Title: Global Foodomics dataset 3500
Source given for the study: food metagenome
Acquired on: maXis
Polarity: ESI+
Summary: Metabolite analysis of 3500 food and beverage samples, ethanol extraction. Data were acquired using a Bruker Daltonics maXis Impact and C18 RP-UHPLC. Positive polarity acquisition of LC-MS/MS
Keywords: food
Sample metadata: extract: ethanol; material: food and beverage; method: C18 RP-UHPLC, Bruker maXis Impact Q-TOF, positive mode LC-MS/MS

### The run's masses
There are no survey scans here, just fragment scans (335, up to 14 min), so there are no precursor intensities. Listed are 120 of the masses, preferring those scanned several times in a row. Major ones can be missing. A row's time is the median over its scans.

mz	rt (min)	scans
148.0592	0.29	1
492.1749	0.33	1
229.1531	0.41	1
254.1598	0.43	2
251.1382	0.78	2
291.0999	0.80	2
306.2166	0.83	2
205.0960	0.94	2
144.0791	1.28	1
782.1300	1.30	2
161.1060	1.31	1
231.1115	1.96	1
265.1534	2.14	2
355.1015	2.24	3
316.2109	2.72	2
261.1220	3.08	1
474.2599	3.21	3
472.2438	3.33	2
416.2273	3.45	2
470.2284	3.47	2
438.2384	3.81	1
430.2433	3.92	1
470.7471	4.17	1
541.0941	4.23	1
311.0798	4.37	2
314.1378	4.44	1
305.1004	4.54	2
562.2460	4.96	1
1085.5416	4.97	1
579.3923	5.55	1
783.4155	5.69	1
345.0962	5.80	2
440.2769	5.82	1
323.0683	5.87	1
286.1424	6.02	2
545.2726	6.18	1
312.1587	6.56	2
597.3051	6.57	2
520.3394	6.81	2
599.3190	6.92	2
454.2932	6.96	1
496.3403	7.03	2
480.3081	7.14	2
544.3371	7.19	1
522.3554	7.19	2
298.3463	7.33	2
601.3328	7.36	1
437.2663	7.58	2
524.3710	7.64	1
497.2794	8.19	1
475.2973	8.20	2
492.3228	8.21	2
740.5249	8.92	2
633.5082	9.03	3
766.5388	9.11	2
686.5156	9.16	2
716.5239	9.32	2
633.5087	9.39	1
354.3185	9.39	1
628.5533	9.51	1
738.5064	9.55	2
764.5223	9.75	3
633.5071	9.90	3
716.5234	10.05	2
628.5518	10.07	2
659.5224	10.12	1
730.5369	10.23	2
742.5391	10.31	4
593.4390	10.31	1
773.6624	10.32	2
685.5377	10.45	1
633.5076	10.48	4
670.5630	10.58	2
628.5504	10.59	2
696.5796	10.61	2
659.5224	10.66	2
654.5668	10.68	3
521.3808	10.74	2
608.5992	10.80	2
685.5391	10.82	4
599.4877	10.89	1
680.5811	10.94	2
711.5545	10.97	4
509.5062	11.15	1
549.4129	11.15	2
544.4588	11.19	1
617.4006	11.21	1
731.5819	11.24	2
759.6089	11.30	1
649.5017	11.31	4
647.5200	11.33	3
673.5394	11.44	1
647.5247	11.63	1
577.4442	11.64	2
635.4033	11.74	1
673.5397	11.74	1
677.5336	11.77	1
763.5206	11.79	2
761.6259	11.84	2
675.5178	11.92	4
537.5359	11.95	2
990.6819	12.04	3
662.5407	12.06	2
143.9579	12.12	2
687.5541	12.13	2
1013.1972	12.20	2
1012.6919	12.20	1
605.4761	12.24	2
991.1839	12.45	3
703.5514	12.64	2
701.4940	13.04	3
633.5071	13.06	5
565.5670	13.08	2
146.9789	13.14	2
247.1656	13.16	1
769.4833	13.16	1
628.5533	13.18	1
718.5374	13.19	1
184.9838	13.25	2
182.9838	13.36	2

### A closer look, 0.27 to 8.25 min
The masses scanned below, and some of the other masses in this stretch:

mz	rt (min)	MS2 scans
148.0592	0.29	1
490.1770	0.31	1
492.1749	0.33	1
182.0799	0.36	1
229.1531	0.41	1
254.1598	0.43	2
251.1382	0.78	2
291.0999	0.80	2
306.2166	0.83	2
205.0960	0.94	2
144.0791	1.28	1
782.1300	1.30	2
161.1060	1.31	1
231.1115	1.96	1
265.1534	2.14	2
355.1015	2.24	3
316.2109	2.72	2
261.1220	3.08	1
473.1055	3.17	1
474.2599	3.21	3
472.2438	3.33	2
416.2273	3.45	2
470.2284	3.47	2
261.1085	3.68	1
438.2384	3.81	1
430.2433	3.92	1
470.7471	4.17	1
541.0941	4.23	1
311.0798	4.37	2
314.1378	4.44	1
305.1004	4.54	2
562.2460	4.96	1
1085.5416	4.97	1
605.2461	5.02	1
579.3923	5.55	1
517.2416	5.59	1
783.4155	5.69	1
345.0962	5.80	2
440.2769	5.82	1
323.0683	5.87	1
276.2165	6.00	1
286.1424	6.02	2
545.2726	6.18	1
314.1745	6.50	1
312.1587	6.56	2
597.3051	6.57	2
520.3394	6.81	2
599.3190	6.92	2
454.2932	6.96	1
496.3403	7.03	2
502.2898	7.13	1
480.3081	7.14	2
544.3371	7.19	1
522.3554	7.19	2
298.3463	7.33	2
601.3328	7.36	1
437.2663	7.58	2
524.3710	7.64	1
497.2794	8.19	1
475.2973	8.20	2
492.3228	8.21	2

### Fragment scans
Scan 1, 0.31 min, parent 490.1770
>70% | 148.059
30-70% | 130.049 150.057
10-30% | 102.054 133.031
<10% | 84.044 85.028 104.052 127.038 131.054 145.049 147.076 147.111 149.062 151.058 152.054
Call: Low-mass fragments fit 102.054 C4H8NO2+, 84.044 C4H6NO+. No formula scored well. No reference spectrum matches.

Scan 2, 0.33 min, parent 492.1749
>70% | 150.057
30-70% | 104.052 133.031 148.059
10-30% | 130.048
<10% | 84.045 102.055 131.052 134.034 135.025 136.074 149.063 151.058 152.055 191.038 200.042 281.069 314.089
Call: Best ion formula, uncertain: C17H34NO13S+. Another ion of the same compound would help confirm this. (p = 0.54).
Peak assignments:
- 84.045 = C4H6NO+
- 102.055 = C4H8NO2+
- 104.052 = C4H10NS+
- 130.048 = C5H8NO3+
- 133.031 = C5H9O2S+
- 148.059 = C5H10NO4+
- 150.057 = C5H12NO2S+
- 152.055 = C4H10NO5+

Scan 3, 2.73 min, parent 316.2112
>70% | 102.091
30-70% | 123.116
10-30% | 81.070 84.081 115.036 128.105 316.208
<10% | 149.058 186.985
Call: Likely formula C16H29NO5 ([M+H]+, ion C16H30NO5+). (p = 0.90). Class: Fatty Acyls.
Possible structures for C16H29NO5 [M+H]+ (probability):
- COC(=O)CCC(=O)OCCN1C(C)(C)CC(O)CC1(C)C 0.11
- CC1(C)CC(OC(=O)CCCC(=O)O)CC(C)(C)N1CCO (in silico) 0.03
- COC(=O)CCC(=O)OC1CC(C)(C)N(CCO)C(C)(C)C1 (in silico) 0.03
- something else 0.83
Peak assignments:
- 81.070 = C6H9+
- 84.081 = C5H10N+
- 102.091 = C5H12NO+
- 123.116 = C9H15+ loss of C7H15NO5
- 128.105 = C7H14NO+ loss of C9H16O4
- 149.058 = C9H9O2+
- 316.208 = precursor

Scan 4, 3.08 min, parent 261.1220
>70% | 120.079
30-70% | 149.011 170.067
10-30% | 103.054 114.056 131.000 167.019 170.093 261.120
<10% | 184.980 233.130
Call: [M+H]+ of C14H16N2O3, probably cyclo(Phe-4-Hyp), O=C1C(Cc2ccccc2)N=C(O)C2CC(O)CN12. (p = 0.75).
Possible structures for C14H16N2O3 [M+H]+ (probability):
- cyclo(Phe-4-Hyp), O=C1C(Cc2ccccc2)N=C(O)C2CC(O)CN12 0.75
- cyclo(-L-Phe-D-6-Hyp), O=C1C(Cc2ccccc2)N=C(O)C2(O)CCCN12 0.05
- something else 0.20
Peak assignments:
- 103.054 = C8H7+ loss of C6H10N2O3
- 120.079 = C8H10N+ phenylalanine immonium
- 261.120 = precursor

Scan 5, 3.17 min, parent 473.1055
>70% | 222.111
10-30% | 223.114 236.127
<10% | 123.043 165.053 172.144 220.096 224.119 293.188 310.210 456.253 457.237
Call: Best ion formula, uncertain: C21H22NaO11+. A better scan would help confirm this.

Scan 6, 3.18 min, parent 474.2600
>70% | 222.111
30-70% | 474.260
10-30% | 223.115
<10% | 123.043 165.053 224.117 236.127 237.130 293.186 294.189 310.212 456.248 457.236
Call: [M+H]+ of C25H35N3O6, probably Di-dihydrocaffeoyl spermidine, O=C(CCc1ccc(O)c(O)c1)NCCCCNCCCNC(=O)CCc1ccc(O)c(O)c1. (p = 0.80).
Possible structures for C25H35N3O6 [M+H]+ (probability):
- Di-dihydrocaffeoyl spermidine, O=C(CCc1ccc(O)c(O)c1)NCCCCNCCCNC(=O)CCc1ccc(O)c(O)c1 0.80
- NCCCCN(CCCNC(=O)CCc1ccc(O)c(O)c1)C(=O)CCc1ccc(O)c(O)c1 0.06
- NCCCNCCCCN(C(=O)CCc1ccc(O)c(O)c1)C(=O)CCc1ccc(O)c(O)c1 0.03
- NCCCN(CCCCNC(=O)CCc1ccc(O)c(O)c1)C(=O)CCc1ccc(O)c(O)c1 0.03
- something else 0.08
Peak assignments:
- 123.043 = C7H7O2+ (*Cc1ccc(O)c(O)c1)
- 165.053 = C9H9O3+ (*C(=O)CCc1ccc(O)c(O)c1)
- 222.111 = C12H16NO3+ (*CCCNC(=O)CCc1ccc(O)c(O)c1)
- 236.127 = C13H18NO3+ (*CCCCNC(=O)CCc1ccc(O)c(O)c1)
- 474.260 = precursor

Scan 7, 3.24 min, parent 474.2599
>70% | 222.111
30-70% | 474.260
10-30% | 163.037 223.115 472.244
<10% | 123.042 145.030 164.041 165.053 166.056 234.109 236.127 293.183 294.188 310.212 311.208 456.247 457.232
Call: [M+H]+ of C25H35N3O6; best candidate, uncertain: Di-dihydrocaffeoyl spermidine, O=C(CCc1ccc(O)c(O)c1)NCCCCNCCCNC(=O)CCc1ccc(O)c(O)c1. (p = 0.65).
Possible structures for C25H35N3O6 [M+H]+ (probability):
- Di-dihydrocaffeoyl spermidine, O=C(CCc1ccc(O)c(O)c1)NCCCCNCCCNC(=O)CCc1ccc(O)c(O)c1 0.65
- NCCCCN(CCCNC(=O)CCc1ccc(O)c(O)c1)C(=O)CCc1ccc(O)c(O)c1 0.17
- NCCCN(CCCCNC(=O)CCc1ccc(O)c(O)c1)C(=O)CCc1ccc(O)c(O)c1 0.10
- NCCCNCCCCN(C(=O)CCc1ccc(O)c(O)c1)C(=O)CCc1ccc(O)c(O)c1 0.07
- something else 0.01
Peak assignments:
- 123.042 = C7H7O2+
- 163.037 = C9H7O3+
- 165.053 = C9H9O3+
- 222.111 = C12H16NO3+
- 236.127 = C13H18NO3+
- 293.183 = C16H25N2O3+ loss of C9H11NO3
- 474.260 = precursor

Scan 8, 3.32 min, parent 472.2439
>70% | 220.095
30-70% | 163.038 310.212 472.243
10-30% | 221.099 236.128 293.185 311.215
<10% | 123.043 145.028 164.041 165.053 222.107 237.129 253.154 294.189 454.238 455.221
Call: [M+H]+ of C25H33N3O6; best candidate, uncertain: O=C(C=Cc1ccc(O)c(O)c1)NCCCNCCCCNC(=O)CCc1ccc(O)c(O)c1. (p = 0.64).
Possible structures for C25H33N3O6 [M+H]+ (probability):
- O=C(C=Cc1ccc(O)c(O)c1)NCCCNCCCCNC(=O)CCc1ccc(O)c(O)c1 0.64
- something else 0.36
Peak assignments:
- 163.038 = C9H7O3+
- 220.095 = C12H14NO3+
- 222.107 = C7H16N3O5+
- 236.128 = C13H18NO3+
- 293.185 = C16H25N2O3+ loss of C9H9NO3
- 472.243 = precursor

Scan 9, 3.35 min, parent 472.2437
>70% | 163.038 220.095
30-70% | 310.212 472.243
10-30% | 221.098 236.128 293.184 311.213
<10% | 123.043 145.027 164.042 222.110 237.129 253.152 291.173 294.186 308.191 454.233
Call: [M+H]+ of C25H33N3O6; best candidate, uncertain: O=C(C=Cc1ccc(O)c(O)c1)NCCCNCCCCNC(=O)CCc1ccc(O)c(O)c1. (p = 0.64).
Possible structures for C25H33N3O6 [M+H]+ (probability):
- O=C(C=Cc1ccc(O)c(O)c1)NCCCNCCCCNC(=O)CCc1ccc(O)c(O)c1 0.64
- something else 0.36
Peak assignments:
- 163.038 = C9H7O3+
- 220.095 = C12H14NO3+
- 236.128 = C13H18NO3+
- 293.184 = C16H25N2O3+ loss of C9H9NO3
- 472.243 = precursor

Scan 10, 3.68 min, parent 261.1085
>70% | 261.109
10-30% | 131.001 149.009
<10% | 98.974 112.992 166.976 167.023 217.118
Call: Likely calcium adduct ion: CaC7H22N2O4Na+. (p = 0.60)

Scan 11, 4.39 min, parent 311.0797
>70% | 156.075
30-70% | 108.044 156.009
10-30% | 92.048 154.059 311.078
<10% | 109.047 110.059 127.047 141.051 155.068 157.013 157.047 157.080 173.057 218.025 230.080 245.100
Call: [M+H]+ of C12H14N4O4S, probably Sulfadimethoxine, COc1cc(NS(=O)(=O)c2ccc(N)cc2)nc(OC)n1. (p = 0.79).
Possible structures for C12H14N4O4S [M+H]+ (probability):
- Sulfadimethoxine, COc1cc(NS(=O)(=O)c2ccc(N)cc2)nc(OC)n1 0.79
- sulphamoprine, COc1cc(OC)nc(NS(=O)(=O)c2ccc(N)cc2)n1 0.09
- Sulfadoxine, COc1ncnc(NS(=O)(=O)c2ccc(N)cc2)c1OC 0.05
- something else 0.07
Peak assignments:
- 92.048 = C6H6N+ (*c1ccc(N)cc1)
- 108.044 = C6H6NO+
- 154.059 = C6H8N3O2+ (*Nc1cc(OC)nc(OC)n1)
- 156.075 = C6H10N3O2+ (*Nc1cc(OC)nc(OC)n1)
- 218.025 = C11H8NO2S+ loss of CH7N3O2
- 245.100 = C12H13N4O2+ loss of H2O2S
- 311.078 = precursor

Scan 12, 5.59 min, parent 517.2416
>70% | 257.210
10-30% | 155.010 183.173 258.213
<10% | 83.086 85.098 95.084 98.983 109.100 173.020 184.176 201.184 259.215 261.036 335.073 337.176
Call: A weak lead: LPI 12:0, C21H41O12P, [M+H]+. (p = 0.67).
Peak assignments:
- 95.084 = C7H11+
- 98.983 = H4O4P+
- 183.173 = C12H23O+
- 257.210 = C15H29O3+

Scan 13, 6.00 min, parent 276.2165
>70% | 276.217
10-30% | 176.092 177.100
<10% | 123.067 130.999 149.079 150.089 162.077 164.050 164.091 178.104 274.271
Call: [M+H]+ of C15H25N5; best candidate, uncertain: Ametoctradin, CCCCCCCCc1c(CC)nc2ncnn2c1N. (p = 0.57).
Possible structures for C15H25N5 [M+H]+ (probability):
- Ametoctradin, CCCCCCCCc1c(CC)nc2ncnn2c1N 0.57
- CCCCCCCCc1c(C)nc2nc(C)nn2c1N 0.03
- something else 0.40
Peak assignments:
- 123.067 = C5H7N4+ loss of C10H19N
- 162.077 = C7H8N5+ loss of C8H18
- 164.091 = C7H10N5+ loss of C8H16
- 176.092 = C8H10N5+ loss of C7H16
- 276.217 = precursor

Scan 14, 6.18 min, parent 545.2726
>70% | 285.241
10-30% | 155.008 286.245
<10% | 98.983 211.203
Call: Likely the lipid LPI 14:0 (C23H45O12P, [M+H]+). (p = 0.78).
Peak assignments:
- 98.983 = H4O4P+
- 155.008 = C3H8O5P+
- 211.203 = C14H27O+
- 285.241 = C17H33O3+

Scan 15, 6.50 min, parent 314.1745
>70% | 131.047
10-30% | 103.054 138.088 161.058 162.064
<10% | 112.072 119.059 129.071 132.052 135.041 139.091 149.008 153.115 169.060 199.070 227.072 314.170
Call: Best ion formula, uncertain: C19H24NO3+. A better scan would help confirm this. (p = 0.71).
Peak assignments:
- 103.054 = C8H7+
- 131.047 = C9H7O+ loss of C10H17NO2
- 161.058 = C10H9O2+ loss of C9H15NO
- 314.170 = precursor

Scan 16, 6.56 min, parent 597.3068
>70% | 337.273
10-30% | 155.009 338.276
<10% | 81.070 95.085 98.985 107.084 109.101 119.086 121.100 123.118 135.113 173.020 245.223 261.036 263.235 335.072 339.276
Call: A weak lead: LPI 18:2, C27H49O12P, [M+H]+. A better scan would help confirm this. (p = 0.54).
Peak assignments:
- 155.009 = C3H8O5P+
- 263.235 = C18H31O+
- 335.072 = C9H20O11P+
- 337.273 = C21H37O3+

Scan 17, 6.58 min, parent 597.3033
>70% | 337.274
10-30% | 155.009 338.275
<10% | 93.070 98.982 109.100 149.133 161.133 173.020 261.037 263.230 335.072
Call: A weak lead: LPI 18:2, C27H49O12P, [M+H]+. (p = 0.66).
Peak assignments:
- 93.070 = C7H9+
- 98.982 = H4O4P+
- 109.100 = C8H13+
- 155.009 = C3H8O5P+
- 173.020 = C3H10O6P+
- 337.274 = C21H37O3+

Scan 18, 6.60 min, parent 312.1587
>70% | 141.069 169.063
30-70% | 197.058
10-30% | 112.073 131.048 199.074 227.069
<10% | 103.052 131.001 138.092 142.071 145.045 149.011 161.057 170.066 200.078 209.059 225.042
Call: [M+H]+ of C19H21NO3, probably Piperettine, O=C(C=CC=CC=Cc1ccc2c(c1)OCO2)N1CCCCC1. (p = 0.70).
Possible structures for C19H21NO3 [M+H]+ (probability):
- Piperettine, O=C(C=CC=CC=Cc1ccc2c(c1)OCO2)N1CCCCC1 0.70
- something else 0.30
Peak assignments:
- 103.052 = C8H7+
- 112.073 = C6H10NO+ (*C(=O)N1CCCCC1)
- 131.048 = C9H7O+ loss of C10H15NO2
- 138.092 = C8H12NO+ (*C=CC(=O)N1CCCCC1)
- 141.069 = C11H9+ loss of C8H13NO3
- 169.063 = C12H9O+ loss of C7H13NO2
- 197.058 = C13H9O2+ loss of C6H13NO
- 199.074 = C13H11O2+ (*C=CC=CC=Cc1ccc2c(c1)OCO2)
- 227.069 = C14H11O3+ (*C(=O)C=CC=CC=Cc1ccc2c(c1)OCO2)

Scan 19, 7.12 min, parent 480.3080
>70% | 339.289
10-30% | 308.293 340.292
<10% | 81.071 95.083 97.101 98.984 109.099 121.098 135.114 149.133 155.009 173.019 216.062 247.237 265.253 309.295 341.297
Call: lysophosphatidylethanolamine; LPE 18:1; C23H46NO7P; [M+H]+.
Peak assignments:
- 308.293 = C20H38NO+ loss of C3H9O6P
- 339.289 = C21H39O3+ loss of C2H8NO4P

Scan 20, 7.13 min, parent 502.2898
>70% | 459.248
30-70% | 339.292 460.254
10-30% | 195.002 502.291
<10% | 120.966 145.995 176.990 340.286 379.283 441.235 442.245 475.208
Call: Elutes with scan 19, and together they fit one molecule, C23H46NO7P, as [M+H]+ there and [M+Na]+ here. [M+Na]+ of LPE 18:1, C23H46NO7P; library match, given at the level the spectrum supports.
Peak assignments:
- 176.990 = C3H7NaO5P+
- 195.002 = C3H9NaO6P+
- 441.235 = C21H39NaO6P+ loss of C2H7NO
- 459.248 = C21H41NaO7P+ loss of C2H5N
- 502.291 = precursor

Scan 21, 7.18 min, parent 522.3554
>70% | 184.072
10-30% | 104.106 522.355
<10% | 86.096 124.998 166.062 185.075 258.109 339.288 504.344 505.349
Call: Level 3: LPC 18:1 | C26H52NO7P | [M+H]+.
Peak assignments:
- 104.106 = C5H14NO+
- 124.998 = C2H6O4P+
- 184.072 = C5H15NO4P+
- 339.288 = C21H39O3+ loss of C5H14NO4P
- 504.344 = C26H51NO6P+ loss of H2O
- 522.355 = precursor

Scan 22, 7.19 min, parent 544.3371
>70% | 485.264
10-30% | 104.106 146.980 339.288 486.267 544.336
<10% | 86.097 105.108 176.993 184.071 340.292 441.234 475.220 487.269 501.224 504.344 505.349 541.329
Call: Appears at about the same time as scan 21, and the two masses fit one molecule, C26H52NO7P, as [M+H]+ there and [M+Na]+ here. That would make the ion C26H52NNaO7P+.
Peak assignments:
- 104.106 = C5H14NO+
- 146.980 = C2H5NaO4P+
- 485.264 = C23H43NaO7P+ loss of C3H9N
- 544.336 = precursor

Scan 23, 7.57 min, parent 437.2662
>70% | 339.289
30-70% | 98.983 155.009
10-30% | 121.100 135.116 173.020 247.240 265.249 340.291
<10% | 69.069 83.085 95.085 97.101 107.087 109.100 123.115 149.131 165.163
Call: Lipid LPA 18:1 (C21H41O7P, [M+H]+), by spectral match.
Peak assignments:
- 83.085 = C6H11+
- 95.085 = C7H11+
- 97.101 = C7H13+
- 98.983 = H4O4P+
- 109.100 = C8H13+
- 121.100 = C9H13+
- 123.115 = C9H15+
- 135.116 = C10H15+
- 149.131 = C11H17+
- 155.009 = C3H8O5P+
- 247.240 = C18H31+
- 265.249 = C18H33O+ loss of C3H9O6P
- 339.289 = C21H39O3+ loss of H3PO4

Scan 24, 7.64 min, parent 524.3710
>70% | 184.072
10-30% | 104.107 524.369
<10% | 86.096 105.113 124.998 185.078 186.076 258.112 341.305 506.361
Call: Lipid: LPC 18:0 (C26H54NO7P, [M+H]+). The spectrum gives chain length, not branching or attachment site.
Peak assignments:
- 104.107 = C5H14NO+
- 124.998 = C2H6O4P+
- 184.072 = C5H15NO4P+
- 506.361 = C26H53NO6P+ loss of H2O
- 524.369 = precursor

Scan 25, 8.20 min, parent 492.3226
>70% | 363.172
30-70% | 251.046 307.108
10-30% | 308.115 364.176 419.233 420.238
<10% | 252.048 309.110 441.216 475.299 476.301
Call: [M+NH4]+ of C28H43O4P; best candidate, uncertain: bis(2,4-ditert-butylphenyl) hydrogen phosphate, CC(C)(C)c1ccc(OP(=O)(O)Oc2ccc(C(C)(C)C)cc2C(C)(C)C)c(C(C)(C)C)c1. (p = 0.64).
Possible structures for C28H43O4P [M+NH4]+ (probability):
- bis(2,4-ditert-butylphenyl) hydrogen phosphate, CC(C)(C)c1ccc(OP(=O)(O)Oc2ccc(C(C)(C)C)cc2C(C)(C)C)c(C(C)(C)C)c1 0.64
- bis(2,6-ditert-butylphenyl) hydrogen phosphate, CC(C)(C)c1cccc(C(C)(C)C)c1OP(=O)(O)Oc1c(C(C)(C)C)cccc1C(C)(C)C 0.04
- bis(3,5-ditert-butylphenyl) hydrogen phosphate, CC(C)(C)c1cc(OP(=O)(O)Oc2cc(C(C)(C)C)cc(C(C)(C)C)c2)cc(C(C)(C)C)c1 0.03
- something else 0.29
Peak assignments:
- 307.108 = C16H20O4P+ loss of C12H27N
- 363.172 = C20H28O4P+ loss of C8H19N
- 419.233 = C24H36O4P+ loss of C4H11N

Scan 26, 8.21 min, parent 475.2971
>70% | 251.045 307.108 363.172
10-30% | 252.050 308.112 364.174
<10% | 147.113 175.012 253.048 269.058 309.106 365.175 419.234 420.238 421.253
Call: Appears at about the same time as scan 25, and together they fit one molecule, C28H43O4P, as [M+NH4]+ there and [M+H]+ here. The ion is then C28H44O4P+.
Peak assignments:
- 307.108 = C16H20O4P+ loss of C12H24
- 363.172 = C20H28O4P+ loss of C8H16
- 419.234 = C24H36O4P+ loss of C4H8

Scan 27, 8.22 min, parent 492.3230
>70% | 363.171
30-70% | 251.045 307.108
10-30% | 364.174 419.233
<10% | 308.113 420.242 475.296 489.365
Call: [M+NH4]+ of C28H43O4P; best candidate, uncertain: bis(2,4-ditert-butylphenyl) hydrogen phosphate, CC(C)(C)c1ccc(OP(=O)(O)Oc2ccc(C(C)(C)C)cc2C(C)(C)C)c(C(C)(C)C)c1. (p = 0.64).
Possible structures for C28H43O4P [M+NH4]+ (probability):
- bis(2,4-ditert-butylphenyl) hydrogen phosphate, CC(C)(C)c1ccc(OP(=O)(O)Oc2ccc(C(C)(C)C)cc2C(C)(C)C)c(C(C)(C)C)c1 0.64
- bis(2,6-ditert-butylphenyl) hydrogen phosphate, CC(C)(C)c1cccc(C(C)(C)C)c1OP(=O)(O)Oc1c(C(C)(C)C)cccc1C(C)(C)C 0.04
- bis(3,5-ditert-butylphenyl) hydrogen phosphate, CC(C)(C)c1cc(OP(=O)(O)Oc2cc(C(C)(C)C)cc(C(C)(C)C)c2)cc(C(C)(C)C)c1 0.03
- something else 0.29
Peak assignments:
- 307.108 = C16H20O4P+ loss of C12H27N
- 363.171 = C20H28O4P+ loss of C8H19N
- 419.233 = C24H36O4P+ loss of C4H11N
- 475.296 = C28H44O4P+ loss of NH3

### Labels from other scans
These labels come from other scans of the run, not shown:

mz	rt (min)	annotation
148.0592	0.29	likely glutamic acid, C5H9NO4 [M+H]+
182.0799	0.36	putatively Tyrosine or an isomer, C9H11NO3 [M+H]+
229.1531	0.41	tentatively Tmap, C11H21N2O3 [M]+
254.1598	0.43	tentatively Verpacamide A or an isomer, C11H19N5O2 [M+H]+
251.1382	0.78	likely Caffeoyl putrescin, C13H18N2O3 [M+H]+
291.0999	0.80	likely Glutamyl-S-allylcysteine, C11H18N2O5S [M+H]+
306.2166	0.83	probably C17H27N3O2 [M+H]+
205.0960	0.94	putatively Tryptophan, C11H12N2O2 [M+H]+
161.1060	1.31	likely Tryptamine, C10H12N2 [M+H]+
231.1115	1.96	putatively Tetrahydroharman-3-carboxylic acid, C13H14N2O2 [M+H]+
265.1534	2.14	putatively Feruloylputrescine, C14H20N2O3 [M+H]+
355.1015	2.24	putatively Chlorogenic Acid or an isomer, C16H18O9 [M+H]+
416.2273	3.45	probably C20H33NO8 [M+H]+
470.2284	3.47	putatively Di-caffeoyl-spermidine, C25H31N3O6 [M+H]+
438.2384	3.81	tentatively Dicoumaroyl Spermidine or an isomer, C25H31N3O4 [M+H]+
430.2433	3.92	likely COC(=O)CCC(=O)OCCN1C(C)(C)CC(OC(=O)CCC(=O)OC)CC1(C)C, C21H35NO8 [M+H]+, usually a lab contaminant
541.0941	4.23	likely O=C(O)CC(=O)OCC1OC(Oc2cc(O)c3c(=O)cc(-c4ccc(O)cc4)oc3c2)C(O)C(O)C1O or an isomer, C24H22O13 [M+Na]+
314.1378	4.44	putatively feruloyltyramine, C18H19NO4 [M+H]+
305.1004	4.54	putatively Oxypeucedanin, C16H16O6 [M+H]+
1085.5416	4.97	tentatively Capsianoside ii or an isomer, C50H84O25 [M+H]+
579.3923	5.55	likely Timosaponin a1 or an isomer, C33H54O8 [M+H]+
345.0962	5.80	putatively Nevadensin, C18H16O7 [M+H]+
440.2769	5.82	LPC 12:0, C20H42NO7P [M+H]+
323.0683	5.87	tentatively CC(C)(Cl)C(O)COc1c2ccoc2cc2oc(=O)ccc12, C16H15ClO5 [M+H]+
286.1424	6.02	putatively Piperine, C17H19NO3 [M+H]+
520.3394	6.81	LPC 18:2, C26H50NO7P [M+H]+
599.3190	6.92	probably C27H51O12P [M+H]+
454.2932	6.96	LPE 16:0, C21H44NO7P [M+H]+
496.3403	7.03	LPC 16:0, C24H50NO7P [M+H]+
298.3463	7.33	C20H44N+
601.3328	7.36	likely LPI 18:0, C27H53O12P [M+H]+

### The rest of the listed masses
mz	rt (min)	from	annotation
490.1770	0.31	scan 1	not assigned
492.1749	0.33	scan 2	tentatively C17H34NO13S+
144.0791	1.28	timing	probably [M+H-NH3]+ of the molecule that gives 161.1060 (likely Tryptamine)
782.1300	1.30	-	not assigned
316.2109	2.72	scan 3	probably C16H29NO5 [M+H]+
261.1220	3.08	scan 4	likely cyclo(Phe-4-Hyp), C14H16N2O3 [M+H]+
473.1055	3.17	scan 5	tentatively C21H22NaO11+
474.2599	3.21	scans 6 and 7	likely Di-dihydrocaffeoyl spermidine, C25H35N3O6 [M+H]+
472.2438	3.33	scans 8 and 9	tentatively O=C(C=Cc1ccc(O)c(O)c1)NCCCNCCCCNC(=O)CCc1ccc(O)c(O)c1, C25H33N3O6 [M+H]+
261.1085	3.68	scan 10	probably a calcium adduct ion
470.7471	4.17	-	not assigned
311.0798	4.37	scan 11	likely Sulfadimethoxine, C12H14N4O4S [M+H]+, often an added standard
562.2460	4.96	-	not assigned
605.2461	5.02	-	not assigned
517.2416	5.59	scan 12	tentatively LPI 12:0, C21H41O12P [M+H]+, often an added standard
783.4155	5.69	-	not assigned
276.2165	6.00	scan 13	tentatively Ametoctradin, C15H25N5 [M+H]+
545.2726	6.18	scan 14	likely LPI 14:0, C23H45O12P [M+H]+
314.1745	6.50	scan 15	tentatively C19H24NO3+
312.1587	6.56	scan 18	likely Piperettine, C19H21NO3 [M+H]+
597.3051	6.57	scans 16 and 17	tentatively LPI 18:2, C27H49O12P [M+H]+
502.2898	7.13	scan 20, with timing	probably [M+Na]+ of the molecule that gives 480.3081 (LPE 18:1)
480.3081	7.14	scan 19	LPE 18:1, C23H46NO7P [M+H]+
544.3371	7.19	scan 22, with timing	probably [M+Na]+ of the molecule that gives 522.3554 (LPC 18:1)
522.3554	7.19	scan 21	LPC 18:1, C26H52NO7P [M+H]+
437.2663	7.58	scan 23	putatively LPA 18:1, C21H41O7P [M+H]+
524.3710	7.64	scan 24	LPC 18:0, C26H54NO7P [M+H]+
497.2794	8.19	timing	probably [M+Na]+ of the molecule that gives 492.3228 (C28H43O4P), usually a lab contaminant
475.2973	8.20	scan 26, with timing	probably [M+H]+ of the molecule that gives 492.3228 (C28H43O4P), usually a lab contaminant
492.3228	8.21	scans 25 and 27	tentatively bis(2,4-ditert-butylphenyl) hydrogen phosphate, C28H43O4P [M+NH4]+, usually a lab contaminant

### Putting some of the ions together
- At 1.31 min, 2 masses probably come from one molecule, likely Tryptamine (C10H12N2): 161.1060 [M+H]+ and 144.0791 [M+H-NH3]+.
- At 7.14 min, 2 masses probably come from one molecule, LPE 18:1 (C23H46NO7P): 480.3081 [M+H]+ and 502.2898 [M+Na]+.
- At 7.19 min, 2 masses probably come from one molecule, LPC 18:1 (C26H52NO7P): 522.3554 [M+H]+ and 544.3371 [M+Na]+.
- At 8.21 min, 3 masses probably come from one molecule, tentatively bis(2,4-ditert-butylphenyl) hydrogen phosphate (C28H43O4P), usually a lab contaminant: 492.3228 [M+NH4]+, 475.2973 [M+H]+ and 497.2794 [M+Na]+.